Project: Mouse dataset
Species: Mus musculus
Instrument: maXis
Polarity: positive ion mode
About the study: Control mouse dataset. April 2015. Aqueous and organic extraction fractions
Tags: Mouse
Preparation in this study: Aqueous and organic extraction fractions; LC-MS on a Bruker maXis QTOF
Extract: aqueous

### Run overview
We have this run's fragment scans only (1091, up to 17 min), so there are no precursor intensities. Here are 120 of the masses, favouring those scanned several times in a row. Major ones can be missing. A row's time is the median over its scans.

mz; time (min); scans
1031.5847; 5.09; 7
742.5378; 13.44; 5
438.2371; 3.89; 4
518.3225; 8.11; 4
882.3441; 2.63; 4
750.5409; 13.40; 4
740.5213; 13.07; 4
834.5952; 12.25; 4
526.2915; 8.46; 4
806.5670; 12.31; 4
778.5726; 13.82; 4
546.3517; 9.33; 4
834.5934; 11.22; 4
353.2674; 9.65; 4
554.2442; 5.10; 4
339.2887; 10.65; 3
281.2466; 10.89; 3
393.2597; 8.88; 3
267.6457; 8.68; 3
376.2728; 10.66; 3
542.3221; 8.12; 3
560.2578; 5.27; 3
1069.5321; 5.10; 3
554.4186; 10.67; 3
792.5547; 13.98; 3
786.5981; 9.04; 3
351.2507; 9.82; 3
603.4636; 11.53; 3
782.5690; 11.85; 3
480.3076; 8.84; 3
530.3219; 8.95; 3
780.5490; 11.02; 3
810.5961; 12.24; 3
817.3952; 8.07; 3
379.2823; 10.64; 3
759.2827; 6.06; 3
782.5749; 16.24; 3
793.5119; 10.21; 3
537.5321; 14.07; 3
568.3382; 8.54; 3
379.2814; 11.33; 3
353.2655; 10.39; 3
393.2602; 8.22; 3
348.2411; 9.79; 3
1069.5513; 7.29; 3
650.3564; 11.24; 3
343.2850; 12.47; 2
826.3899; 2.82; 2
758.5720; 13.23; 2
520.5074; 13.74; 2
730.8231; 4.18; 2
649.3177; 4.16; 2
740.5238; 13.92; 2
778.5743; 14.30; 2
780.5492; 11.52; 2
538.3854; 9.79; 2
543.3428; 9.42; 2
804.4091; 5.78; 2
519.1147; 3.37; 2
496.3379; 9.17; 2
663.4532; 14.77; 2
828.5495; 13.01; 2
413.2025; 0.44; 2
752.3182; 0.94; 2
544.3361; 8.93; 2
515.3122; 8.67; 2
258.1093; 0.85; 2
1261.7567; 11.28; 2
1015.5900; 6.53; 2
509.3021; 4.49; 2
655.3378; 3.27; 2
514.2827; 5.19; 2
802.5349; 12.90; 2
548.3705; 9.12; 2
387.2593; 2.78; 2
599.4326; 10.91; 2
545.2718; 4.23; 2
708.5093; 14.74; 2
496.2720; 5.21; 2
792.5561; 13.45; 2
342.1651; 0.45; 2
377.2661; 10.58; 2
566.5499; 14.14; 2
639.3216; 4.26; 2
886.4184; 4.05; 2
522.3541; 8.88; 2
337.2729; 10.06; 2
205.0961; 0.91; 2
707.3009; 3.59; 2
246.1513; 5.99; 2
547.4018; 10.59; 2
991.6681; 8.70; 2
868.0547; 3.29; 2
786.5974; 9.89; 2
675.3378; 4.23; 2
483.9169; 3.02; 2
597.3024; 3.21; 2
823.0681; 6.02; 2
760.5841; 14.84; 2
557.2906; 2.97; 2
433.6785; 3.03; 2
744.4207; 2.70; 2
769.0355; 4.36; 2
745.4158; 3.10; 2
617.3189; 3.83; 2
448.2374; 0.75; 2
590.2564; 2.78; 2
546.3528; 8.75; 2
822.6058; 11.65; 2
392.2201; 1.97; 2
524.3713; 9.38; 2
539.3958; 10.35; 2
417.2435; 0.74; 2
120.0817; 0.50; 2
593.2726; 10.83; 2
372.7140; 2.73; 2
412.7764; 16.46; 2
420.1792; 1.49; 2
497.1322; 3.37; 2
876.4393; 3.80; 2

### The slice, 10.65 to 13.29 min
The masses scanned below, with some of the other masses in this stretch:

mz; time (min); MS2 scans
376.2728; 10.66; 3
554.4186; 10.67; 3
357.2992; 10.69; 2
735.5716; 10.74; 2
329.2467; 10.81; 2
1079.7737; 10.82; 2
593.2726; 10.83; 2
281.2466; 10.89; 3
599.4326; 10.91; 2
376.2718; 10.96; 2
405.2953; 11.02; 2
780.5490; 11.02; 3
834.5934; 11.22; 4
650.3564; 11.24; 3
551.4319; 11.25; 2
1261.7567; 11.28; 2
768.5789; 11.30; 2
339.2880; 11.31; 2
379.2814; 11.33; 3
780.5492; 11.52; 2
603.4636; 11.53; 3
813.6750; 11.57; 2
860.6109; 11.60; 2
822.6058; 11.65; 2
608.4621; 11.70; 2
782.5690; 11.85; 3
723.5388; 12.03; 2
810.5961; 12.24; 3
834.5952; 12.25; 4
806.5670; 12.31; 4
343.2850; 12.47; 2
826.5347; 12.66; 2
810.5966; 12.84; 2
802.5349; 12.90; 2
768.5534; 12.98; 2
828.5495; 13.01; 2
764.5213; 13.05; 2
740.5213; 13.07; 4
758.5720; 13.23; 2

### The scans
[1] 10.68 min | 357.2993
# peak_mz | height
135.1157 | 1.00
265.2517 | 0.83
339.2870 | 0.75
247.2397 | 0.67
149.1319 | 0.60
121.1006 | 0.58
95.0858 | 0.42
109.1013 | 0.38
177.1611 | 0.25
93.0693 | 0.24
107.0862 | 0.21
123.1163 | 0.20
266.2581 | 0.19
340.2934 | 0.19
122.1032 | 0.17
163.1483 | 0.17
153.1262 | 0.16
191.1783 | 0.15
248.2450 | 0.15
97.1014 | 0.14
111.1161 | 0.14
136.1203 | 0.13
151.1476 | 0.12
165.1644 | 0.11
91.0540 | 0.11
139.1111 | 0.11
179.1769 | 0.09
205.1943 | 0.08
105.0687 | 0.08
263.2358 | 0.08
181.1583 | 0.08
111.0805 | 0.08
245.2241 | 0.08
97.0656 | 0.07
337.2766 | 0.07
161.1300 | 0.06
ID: Level 3: C21H40O4 | [M+H]+ | MG 18:1 or isomer.
Peak assignments:
  m/z 93.0693 C7H9+
  m/z 95.0858 C7H11+
  m/z 97.1014 C7H13+
  m/z 109.1013 C8H13+
  m/z 111.0805 C7H11O+
  m/z 111.1161 C8H15+
  m/z 121.1006 C9H13+
  m/z 123.1163 C9H15+
  m/z 135.1157 C10H15+
  m/z 139.1111 C9H15O+
  m/z 149.1319 C11H17+
  m/z 151.1476 C11H19+
  m/z 153.1262 C10H17O+
  m/z 163.1483 C12H19+
  m/z 191.1783 C14H23+
  m/z 265.2517 C18H33O+
  m/z 339.2870 C21H39O3+

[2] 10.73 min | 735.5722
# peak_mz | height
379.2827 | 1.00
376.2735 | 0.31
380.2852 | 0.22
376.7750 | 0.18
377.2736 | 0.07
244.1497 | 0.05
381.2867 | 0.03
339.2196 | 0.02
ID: Appears at about the same time as scan 1, and together they fit one molecule, C21H40O4, as [M+H]+ there and [2M+Na]+ here. So this ion is probably C42H80NaO8+.

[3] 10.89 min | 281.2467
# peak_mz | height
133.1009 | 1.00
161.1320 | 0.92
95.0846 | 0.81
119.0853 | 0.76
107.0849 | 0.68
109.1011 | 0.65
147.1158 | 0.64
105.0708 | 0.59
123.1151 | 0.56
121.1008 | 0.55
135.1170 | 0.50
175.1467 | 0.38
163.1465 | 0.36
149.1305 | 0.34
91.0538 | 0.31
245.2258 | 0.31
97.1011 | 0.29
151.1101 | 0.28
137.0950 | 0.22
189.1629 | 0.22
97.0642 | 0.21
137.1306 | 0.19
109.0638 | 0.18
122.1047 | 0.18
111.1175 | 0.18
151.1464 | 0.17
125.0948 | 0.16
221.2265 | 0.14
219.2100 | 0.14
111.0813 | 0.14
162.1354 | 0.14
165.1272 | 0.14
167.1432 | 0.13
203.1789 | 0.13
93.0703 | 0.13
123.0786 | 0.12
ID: Ion formula C18H33O2+; adduct and structure open. (p = 1.00).
Peak assignments:
  m/z 91.0538 C7H7+
  m/z 93.0703 C7H9+
  m/z 95.0846 C7H11+
  m/z 97.0642 C6H9O+
  m/z 97.1011 C7H13+
  m/z 107.0849 C8H11+
  m/z 109.0638 C7H9O+
  m/z 109.1011 C8H13+
  m/z 119.0853 C9H11+
  m/z 121.1008 C9H13+
  m/z 125.0948 C8H13O+
  m/z 133.1009 C10H13+
  m/z 135.1170 C10H15+
  m/z 137.0950 C9H13O+
  m/z 147.1158 C11H15+
  m/z 165.1272 C11H17O+
  m/z 167.1432 C11H19O+
  m/z 203.1789 C15H23+
  m/z 219.2100 C16H27+
  m/z 221.2265 C16H29+
  m/z 245.2258 C18H29+

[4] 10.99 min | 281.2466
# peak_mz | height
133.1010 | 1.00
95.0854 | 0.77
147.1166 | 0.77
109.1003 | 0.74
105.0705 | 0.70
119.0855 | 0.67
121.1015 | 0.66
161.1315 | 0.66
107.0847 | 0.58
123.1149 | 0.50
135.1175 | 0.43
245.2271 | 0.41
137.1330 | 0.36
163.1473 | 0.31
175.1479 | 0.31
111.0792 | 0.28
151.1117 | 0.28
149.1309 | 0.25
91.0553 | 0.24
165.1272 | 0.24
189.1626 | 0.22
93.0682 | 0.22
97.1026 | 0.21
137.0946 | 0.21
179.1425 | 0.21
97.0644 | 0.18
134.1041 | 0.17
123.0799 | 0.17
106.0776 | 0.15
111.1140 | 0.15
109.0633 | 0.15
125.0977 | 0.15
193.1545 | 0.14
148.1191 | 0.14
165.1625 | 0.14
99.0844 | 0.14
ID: Ion formula C18H33O2+; adduct and structure open. This ion alone may not settle the call. (p = 0.98).
Peak assignments:
  m/z 95.0854 C7H11+
  m/z 97.0644 C6H9O+
  m/z 105.0705 C8H9+
  m/z 106.0776 C8H10+•
  m/z 107.0847 C8H11+
  m/z 109.1003 C8H13+
  m/z 111.0792 C7H11O+
  m/z 119.0855 C9H11+
  m/z 121.1015 C9H13+
  m/z 123.0799 C8H11O+
  m/z 133.1010 C10H13+
  m/z 137.1330 C10H17+
  m/z 147.1166 C11H15+
  m/z 151.1117 C10H15O+
  m/z 163.1473 C12H19+
  m/z 165.1272 C11H17O+
  m/z 165.1625 C12H21+
  m/z 179.1425 C12H19O+

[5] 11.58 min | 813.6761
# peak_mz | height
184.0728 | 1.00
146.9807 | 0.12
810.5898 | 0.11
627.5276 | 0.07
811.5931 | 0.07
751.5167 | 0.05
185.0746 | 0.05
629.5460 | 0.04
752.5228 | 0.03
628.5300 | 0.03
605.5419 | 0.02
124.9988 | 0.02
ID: Likely formula C47H93N2O6P ([M+H]+, ion C47H94N2O6P+). (p = 0.92).
Peak assignments:
  m/z 184.0728 C5H15NO4P+

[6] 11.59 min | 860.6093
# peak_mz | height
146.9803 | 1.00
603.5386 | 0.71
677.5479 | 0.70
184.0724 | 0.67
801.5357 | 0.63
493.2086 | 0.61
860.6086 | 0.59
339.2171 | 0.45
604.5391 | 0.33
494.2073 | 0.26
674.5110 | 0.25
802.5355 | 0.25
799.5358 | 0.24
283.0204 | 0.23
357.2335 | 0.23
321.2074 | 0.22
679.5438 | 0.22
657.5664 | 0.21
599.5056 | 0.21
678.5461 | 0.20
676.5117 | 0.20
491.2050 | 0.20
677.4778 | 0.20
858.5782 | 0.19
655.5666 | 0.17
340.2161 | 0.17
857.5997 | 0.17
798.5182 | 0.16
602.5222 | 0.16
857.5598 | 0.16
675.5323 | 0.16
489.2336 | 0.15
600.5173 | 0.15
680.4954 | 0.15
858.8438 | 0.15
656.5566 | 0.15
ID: Best ion formula, uncertain: C50H87NO8P+. A better scan would help confirm this. (p = 0.75).
Peak assignments:
  m/z 184.0724 C5H15NO4P+
  m/z 321.2074 C22H27NO+•
  m/z 339.2171 C19H31O5+
  m/z 491.2050 C25H34NO7P+•
  m/z 494.2073 C25H35O8P+•
  m/z 599.5056 C42H65NO+•
  m/z 602.5222 C35H73NO4P+
  m/z 674.5110 C37H73NO7P+
  m/z 677.4778 C39H68NO6P+•
  m/z 678.5461 C44H72NO4+
  m/z 680.4954 C39H71NO6P+
  m/z 801.5357 C47H78O8P+
  m/z 802.5355 C46H77NO8P+
  m/z 860.6086 C50H87NO8P+ (precursor)

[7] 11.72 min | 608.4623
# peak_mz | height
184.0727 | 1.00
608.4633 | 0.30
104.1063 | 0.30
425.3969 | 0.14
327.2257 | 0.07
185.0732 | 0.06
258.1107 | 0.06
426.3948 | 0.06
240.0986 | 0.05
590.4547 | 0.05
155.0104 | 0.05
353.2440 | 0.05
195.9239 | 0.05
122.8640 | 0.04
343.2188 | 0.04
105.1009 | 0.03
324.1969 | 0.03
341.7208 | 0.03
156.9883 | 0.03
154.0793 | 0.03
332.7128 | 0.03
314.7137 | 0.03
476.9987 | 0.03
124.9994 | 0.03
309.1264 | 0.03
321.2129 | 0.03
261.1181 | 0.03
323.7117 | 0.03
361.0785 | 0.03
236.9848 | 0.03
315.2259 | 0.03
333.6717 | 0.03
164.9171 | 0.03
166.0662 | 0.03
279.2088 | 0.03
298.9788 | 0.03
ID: Level 3: LPC 24:0 | C32H66NO7P | [M+H]+.
Peak assignments:
  m/z 104.1063 C5H14NO+
  m/z 155.0104 C3H8O5P+
  m/z 184.0727 C5H15NO4P+
  m/z 240.0986 C8H19NO5P+
  m/z 353.2440 C17H38O5P+
  m/z 425.3969 C27H53O3+
  m/z 426.3948 C26H52NO3+
  m/z 590.4547 C32H65NO6P+
  m/z 608.4633 C32H67NO7P+ (precursor)

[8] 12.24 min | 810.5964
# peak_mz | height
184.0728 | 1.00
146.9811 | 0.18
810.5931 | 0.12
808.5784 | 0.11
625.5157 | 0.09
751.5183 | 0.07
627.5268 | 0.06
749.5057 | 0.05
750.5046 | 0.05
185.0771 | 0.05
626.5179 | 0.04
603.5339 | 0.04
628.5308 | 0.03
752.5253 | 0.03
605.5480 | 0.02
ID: Likely formula C46H84NO8P ([M+H]+, ion C46H85NO8P+). (p = 0.97).
Peak assignments:
  m/z 184.0728 C5H15NO4P+
  m/z 810.5931 C46H85NO8P+ (precursor)

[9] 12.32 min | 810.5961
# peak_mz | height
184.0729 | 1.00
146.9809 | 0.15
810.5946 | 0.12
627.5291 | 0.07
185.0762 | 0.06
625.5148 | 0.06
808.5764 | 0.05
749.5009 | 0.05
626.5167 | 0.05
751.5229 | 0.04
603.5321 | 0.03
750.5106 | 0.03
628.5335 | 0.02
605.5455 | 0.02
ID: Likely formula C46H84NO8P ([M+H]+, ion C46H85NO8P+). (p = 0.98).
Peak assignments:
  m/z 184.0729 C5H15NO4P+
  m/z 627.5291 C41H71O4+
  m/z 751.5229 C43H76O8P+
  m/z 810.5946 C46H85NO8P+ (precursor)

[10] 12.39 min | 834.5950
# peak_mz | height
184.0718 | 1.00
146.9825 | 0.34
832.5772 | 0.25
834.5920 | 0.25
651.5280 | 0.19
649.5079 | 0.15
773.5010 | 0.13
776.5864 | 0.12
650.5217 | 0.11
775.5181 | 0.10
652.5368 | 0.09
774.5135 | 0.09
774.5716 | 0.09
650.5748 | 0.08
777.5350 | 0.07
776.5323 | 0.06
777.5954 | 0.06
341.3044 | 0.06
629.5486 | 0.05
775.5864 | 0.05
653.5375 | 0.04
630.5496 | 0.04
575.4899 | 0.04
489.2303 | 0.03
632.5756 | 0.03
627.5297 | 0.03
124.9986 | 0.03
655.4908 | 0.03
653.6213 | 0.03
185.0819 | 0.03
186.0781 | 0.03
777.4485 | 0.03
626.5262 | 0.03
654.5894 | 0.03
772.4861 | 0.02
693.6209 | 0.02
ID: [M+H]+ of PC 40:6, C48H84NO8P. (p = 0.91).
Peak assignments:
  m/z 184.0718 C5H15NO4P+
  m/z 341.3044 C21H41O3+
  m/z 629.5486 C41H73O4+
  m/z 649.5079 C42H67NO4+•
  m/z 834.5920 C48H85NO8P+ (precursor)

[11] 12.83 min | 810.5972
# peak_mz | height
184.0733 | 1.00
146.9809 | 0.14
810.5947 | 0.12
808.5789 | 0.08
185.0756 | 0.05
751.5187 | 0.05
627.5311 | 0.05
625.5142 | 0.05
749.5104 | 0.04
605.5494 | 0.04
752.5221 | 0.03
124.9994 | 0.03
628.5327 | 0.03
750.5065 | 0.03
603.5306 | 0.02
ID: Likely formula C46H84NO8P ([M+H]+, ion C46H85NO8P+). (p = 0.94).
Peak assignments:
  m/z 184.0733 C5H15NO4P+
  m/z 627.5311 C41H71O4+
  m/z 810.5947 C46H85NO8P+ (precursor)

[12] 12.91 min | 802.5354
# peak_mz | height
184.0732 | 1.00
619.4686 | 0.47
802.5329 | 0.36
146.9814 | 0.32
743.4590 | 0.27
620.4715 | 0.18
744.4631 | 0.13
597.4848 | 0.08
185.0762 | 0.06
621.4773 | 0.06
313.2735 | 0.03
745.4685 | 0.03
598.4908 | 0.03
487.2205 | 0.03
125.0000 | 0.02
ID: Ion formula C44H78NNaO8P+; adduct and structure open. (p = 0.94). Likely class: Glycerophospholipids.
Peak assignments:
  m/z 146.9814 C2H5NaO4P+
  m/z 743.4590 C41H69NaO8P+
  m/z 802.5329 C44H78NNaO8P+ (precursor)

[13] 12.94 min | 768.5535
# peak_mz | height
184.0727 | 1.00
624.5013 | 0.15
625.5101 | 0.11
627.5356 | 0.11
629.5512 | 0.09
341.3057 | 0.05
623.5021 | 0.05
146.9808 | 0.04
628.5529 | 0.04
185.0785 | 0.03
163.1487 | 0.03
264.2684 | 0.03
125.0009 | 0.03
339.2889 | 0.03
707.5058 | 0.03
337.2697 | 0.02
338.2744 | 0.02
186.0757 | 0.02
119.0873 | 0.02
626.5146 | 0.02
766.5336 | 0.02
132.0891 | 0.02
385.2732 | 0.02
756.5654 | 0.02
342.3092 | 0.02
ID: Ion formula C43H79NO8P+; adduct and structure open. (p = 0.98).
Peak assignments:
  m/z 184.0727 C5H15NO4P+
  m/z 341.3057 C21H41O3+
  m/z 627.5356 C41H71O4+
  m/z 629.5512 C41H73O4+

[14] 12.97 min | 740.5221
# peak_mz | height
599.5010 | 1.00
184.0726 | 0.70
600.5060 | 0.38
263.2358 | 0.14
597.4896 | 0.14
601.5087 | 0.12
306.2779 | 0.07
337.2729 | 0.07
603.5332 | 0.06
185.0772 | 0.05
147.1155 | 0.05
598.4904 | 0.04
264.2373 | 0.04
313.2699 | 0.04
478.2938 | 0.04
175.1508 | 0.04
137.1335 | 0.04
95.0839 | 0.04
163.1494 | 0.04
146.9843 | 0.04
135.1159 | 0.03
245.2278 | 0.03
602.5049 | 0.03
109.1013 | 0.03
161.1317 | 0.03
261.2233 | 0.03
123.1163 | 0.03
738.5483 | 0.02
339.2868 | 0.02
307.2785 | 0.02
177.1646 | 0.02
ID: Ion formula C41H75NO8P+; adduct and structure open. (p = 0.95).
Peak assignments:
  m/z 147.1155 C11H15+
  m/z 184.0726 C5H15NO4P+
  m/z 263.2358 C18H31O+
  m/z 306.2779 C20H36NO+
  m/z 337.2729 C21H37O3+
  m/z 599.5010 C39H67O4+
  m/z 603.5332 C39H71O4+

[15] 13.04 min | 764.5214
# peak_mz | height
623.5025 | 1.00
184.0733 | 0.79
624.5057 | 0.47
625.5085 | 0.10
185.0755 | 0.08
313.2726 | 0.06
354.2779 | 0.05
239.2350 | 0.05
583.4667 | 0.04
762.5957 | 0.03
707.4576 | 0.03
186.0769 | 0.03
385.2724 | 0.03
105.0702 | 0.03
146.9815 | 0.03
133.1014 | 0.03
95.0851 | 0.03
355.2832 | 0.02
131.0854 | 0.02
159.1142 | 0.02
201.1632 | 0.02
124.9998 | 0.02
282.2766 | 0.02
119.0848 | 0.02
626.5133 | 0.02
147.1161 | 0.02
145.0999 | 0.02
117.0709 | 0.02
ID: Ion formula C43H75NO8P+; adduct and structure open. (p = 0.99). Likely class: Glycerophospholipids.
Peak assignments:
  m/z 184.0733 C5H15NO4P+
  m/z 239.2350 C16H31O+
  m/z 313.2726 C19H37O3+
  m/z 354.2779 C24H36NO+
  m/z 623.5025 C41H67O4+

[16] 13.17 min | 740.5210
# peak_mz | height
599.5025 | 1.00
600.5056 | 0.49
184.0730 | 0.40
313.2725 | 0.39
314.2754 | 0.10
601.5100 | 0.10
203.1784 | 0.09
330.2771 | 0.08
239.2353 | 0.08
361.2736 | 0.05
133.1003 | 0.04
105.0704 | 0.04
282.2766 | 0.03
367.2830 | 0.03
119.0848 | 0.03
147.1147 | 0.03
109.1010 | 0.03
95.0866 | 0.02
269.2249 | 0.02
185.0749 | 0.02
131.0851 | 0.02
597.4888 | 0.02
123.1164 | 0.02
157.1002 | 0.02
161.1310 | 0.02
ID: Ion formula C41H75NO8P+; adduct and structure open. (p = 1.00). Likely class: Glycerophospholipids.
Peak assignments:
  m/z 184.0730 C5H15NO4P+
  m/z 203.1784 C15H23+
  m/z 239.2353 C16H31O+
  m/z 313.2725 C19H37O3+
  m/z 330.2771 C22H36NO+
  m/z 361.2736 C23H37O3+
  m/z 599.5025 C39H67O4+

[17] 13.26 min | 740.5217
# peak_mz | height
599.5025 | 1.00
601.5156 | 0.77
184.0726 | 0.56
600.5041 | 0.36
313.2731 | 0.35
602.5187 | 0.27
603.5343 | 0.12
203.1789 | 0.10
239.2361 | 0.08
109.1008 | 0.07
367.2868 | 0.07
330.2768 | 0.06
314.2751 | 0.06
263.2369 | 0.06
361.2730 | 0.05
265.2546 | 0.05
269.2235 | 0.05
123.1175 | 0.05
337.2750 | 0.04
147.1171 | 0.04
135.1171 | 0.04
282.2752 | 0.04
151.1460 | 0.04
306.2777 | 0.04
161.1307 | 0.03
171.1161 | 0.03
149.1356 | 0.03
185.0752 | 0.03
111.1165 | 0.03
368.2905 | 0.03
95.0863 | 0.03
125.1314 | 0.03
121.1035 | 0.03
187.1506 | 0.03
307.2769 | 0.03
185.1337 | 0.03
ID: Ion formula C41H75NO8P+; adduct and structure open. (p = 0.99).
Peak assignments:
  m/z 109.1008 C8H13+
  m/z 135.1171 C10H15+
  m/z 147.1171 C11H15+
  m/z 184.0726 C5H15NO4P+
  m/z 203.1789 C15H23+
  m/z 239.2361 C16H31O+
  m/z 263.2369 C18H31O+
  m/z 313.2731 C19H37O3+
  m/z 330.2768 C22H36NO+
  m/z 361.2730 C23H37O3+
  m/z 599.5025 C39H67O4+
  m/z 601.5156 C39H69O4+
  m/z 603.5343 C39H71O4+

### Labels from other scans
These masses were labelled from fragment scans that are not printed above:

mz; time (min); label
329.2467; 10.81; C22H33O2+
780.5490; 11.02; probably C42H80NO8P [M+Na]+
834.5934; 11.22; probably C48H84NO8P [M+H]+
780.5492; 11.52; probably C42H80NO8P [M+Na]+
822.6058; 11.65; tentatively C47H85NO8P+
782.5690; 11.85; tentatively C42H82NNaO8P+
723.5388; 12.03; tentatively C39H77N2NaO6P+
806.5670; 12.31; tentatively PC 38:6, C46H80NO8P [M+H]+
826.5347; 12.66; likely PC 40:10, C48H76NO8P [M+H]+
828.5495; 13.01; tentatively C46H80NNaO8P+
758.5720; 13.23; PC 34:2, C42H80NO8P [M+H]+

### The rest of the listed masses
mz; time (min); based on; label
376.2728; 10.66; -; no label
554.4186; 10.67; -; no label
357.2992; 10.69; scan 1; tentatively MG 18:1 or an isomer, C21H40O4 [M+H]+
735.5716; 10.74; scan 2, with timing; probably [2M+Na]+ of the molecule that gives 357.2992 (tentatively MG 18:1 or an isomer)
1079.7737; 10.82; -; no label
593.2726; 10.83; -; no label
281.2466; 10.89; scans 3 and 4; C18H33O2+
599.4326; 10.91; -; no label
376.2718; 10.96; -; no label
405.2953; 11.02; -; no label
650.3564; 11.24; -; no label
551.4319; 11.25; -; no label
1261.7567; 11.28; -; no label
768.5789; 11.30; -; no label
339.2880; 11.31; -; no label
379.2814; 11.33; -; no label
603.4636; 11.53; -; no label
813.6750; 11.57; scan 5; probably C47H93N2O6P [M+H]+
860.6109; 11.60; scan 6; tentatively C50H87NO8P+
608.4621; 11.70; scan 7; LPC 24:0, C32H66NO7P [M+H]+
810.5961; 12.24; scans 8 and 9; probably C46H84NO8P [M+H]+
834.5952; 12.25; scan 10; PC 40:6, C48H84NO8P [M+H]+
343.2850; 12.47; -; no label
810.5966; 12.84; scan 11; probably C46H84NO8P [M+H]+
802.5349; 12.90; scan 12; C44H78NNaO8P+
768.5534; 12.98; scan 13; C43H79NO8P+
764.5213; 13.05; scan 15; C43H75NO8P+
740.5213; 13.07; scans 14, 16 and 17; C41H75NO8P+

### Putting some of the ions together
- At 10.69 min, 2 masses probably come from one molecule, tentatively MG 18:1 or an isomer (C21H40O4): 357.2992 [M+H]+ and 735.5716 [2M+Na]+.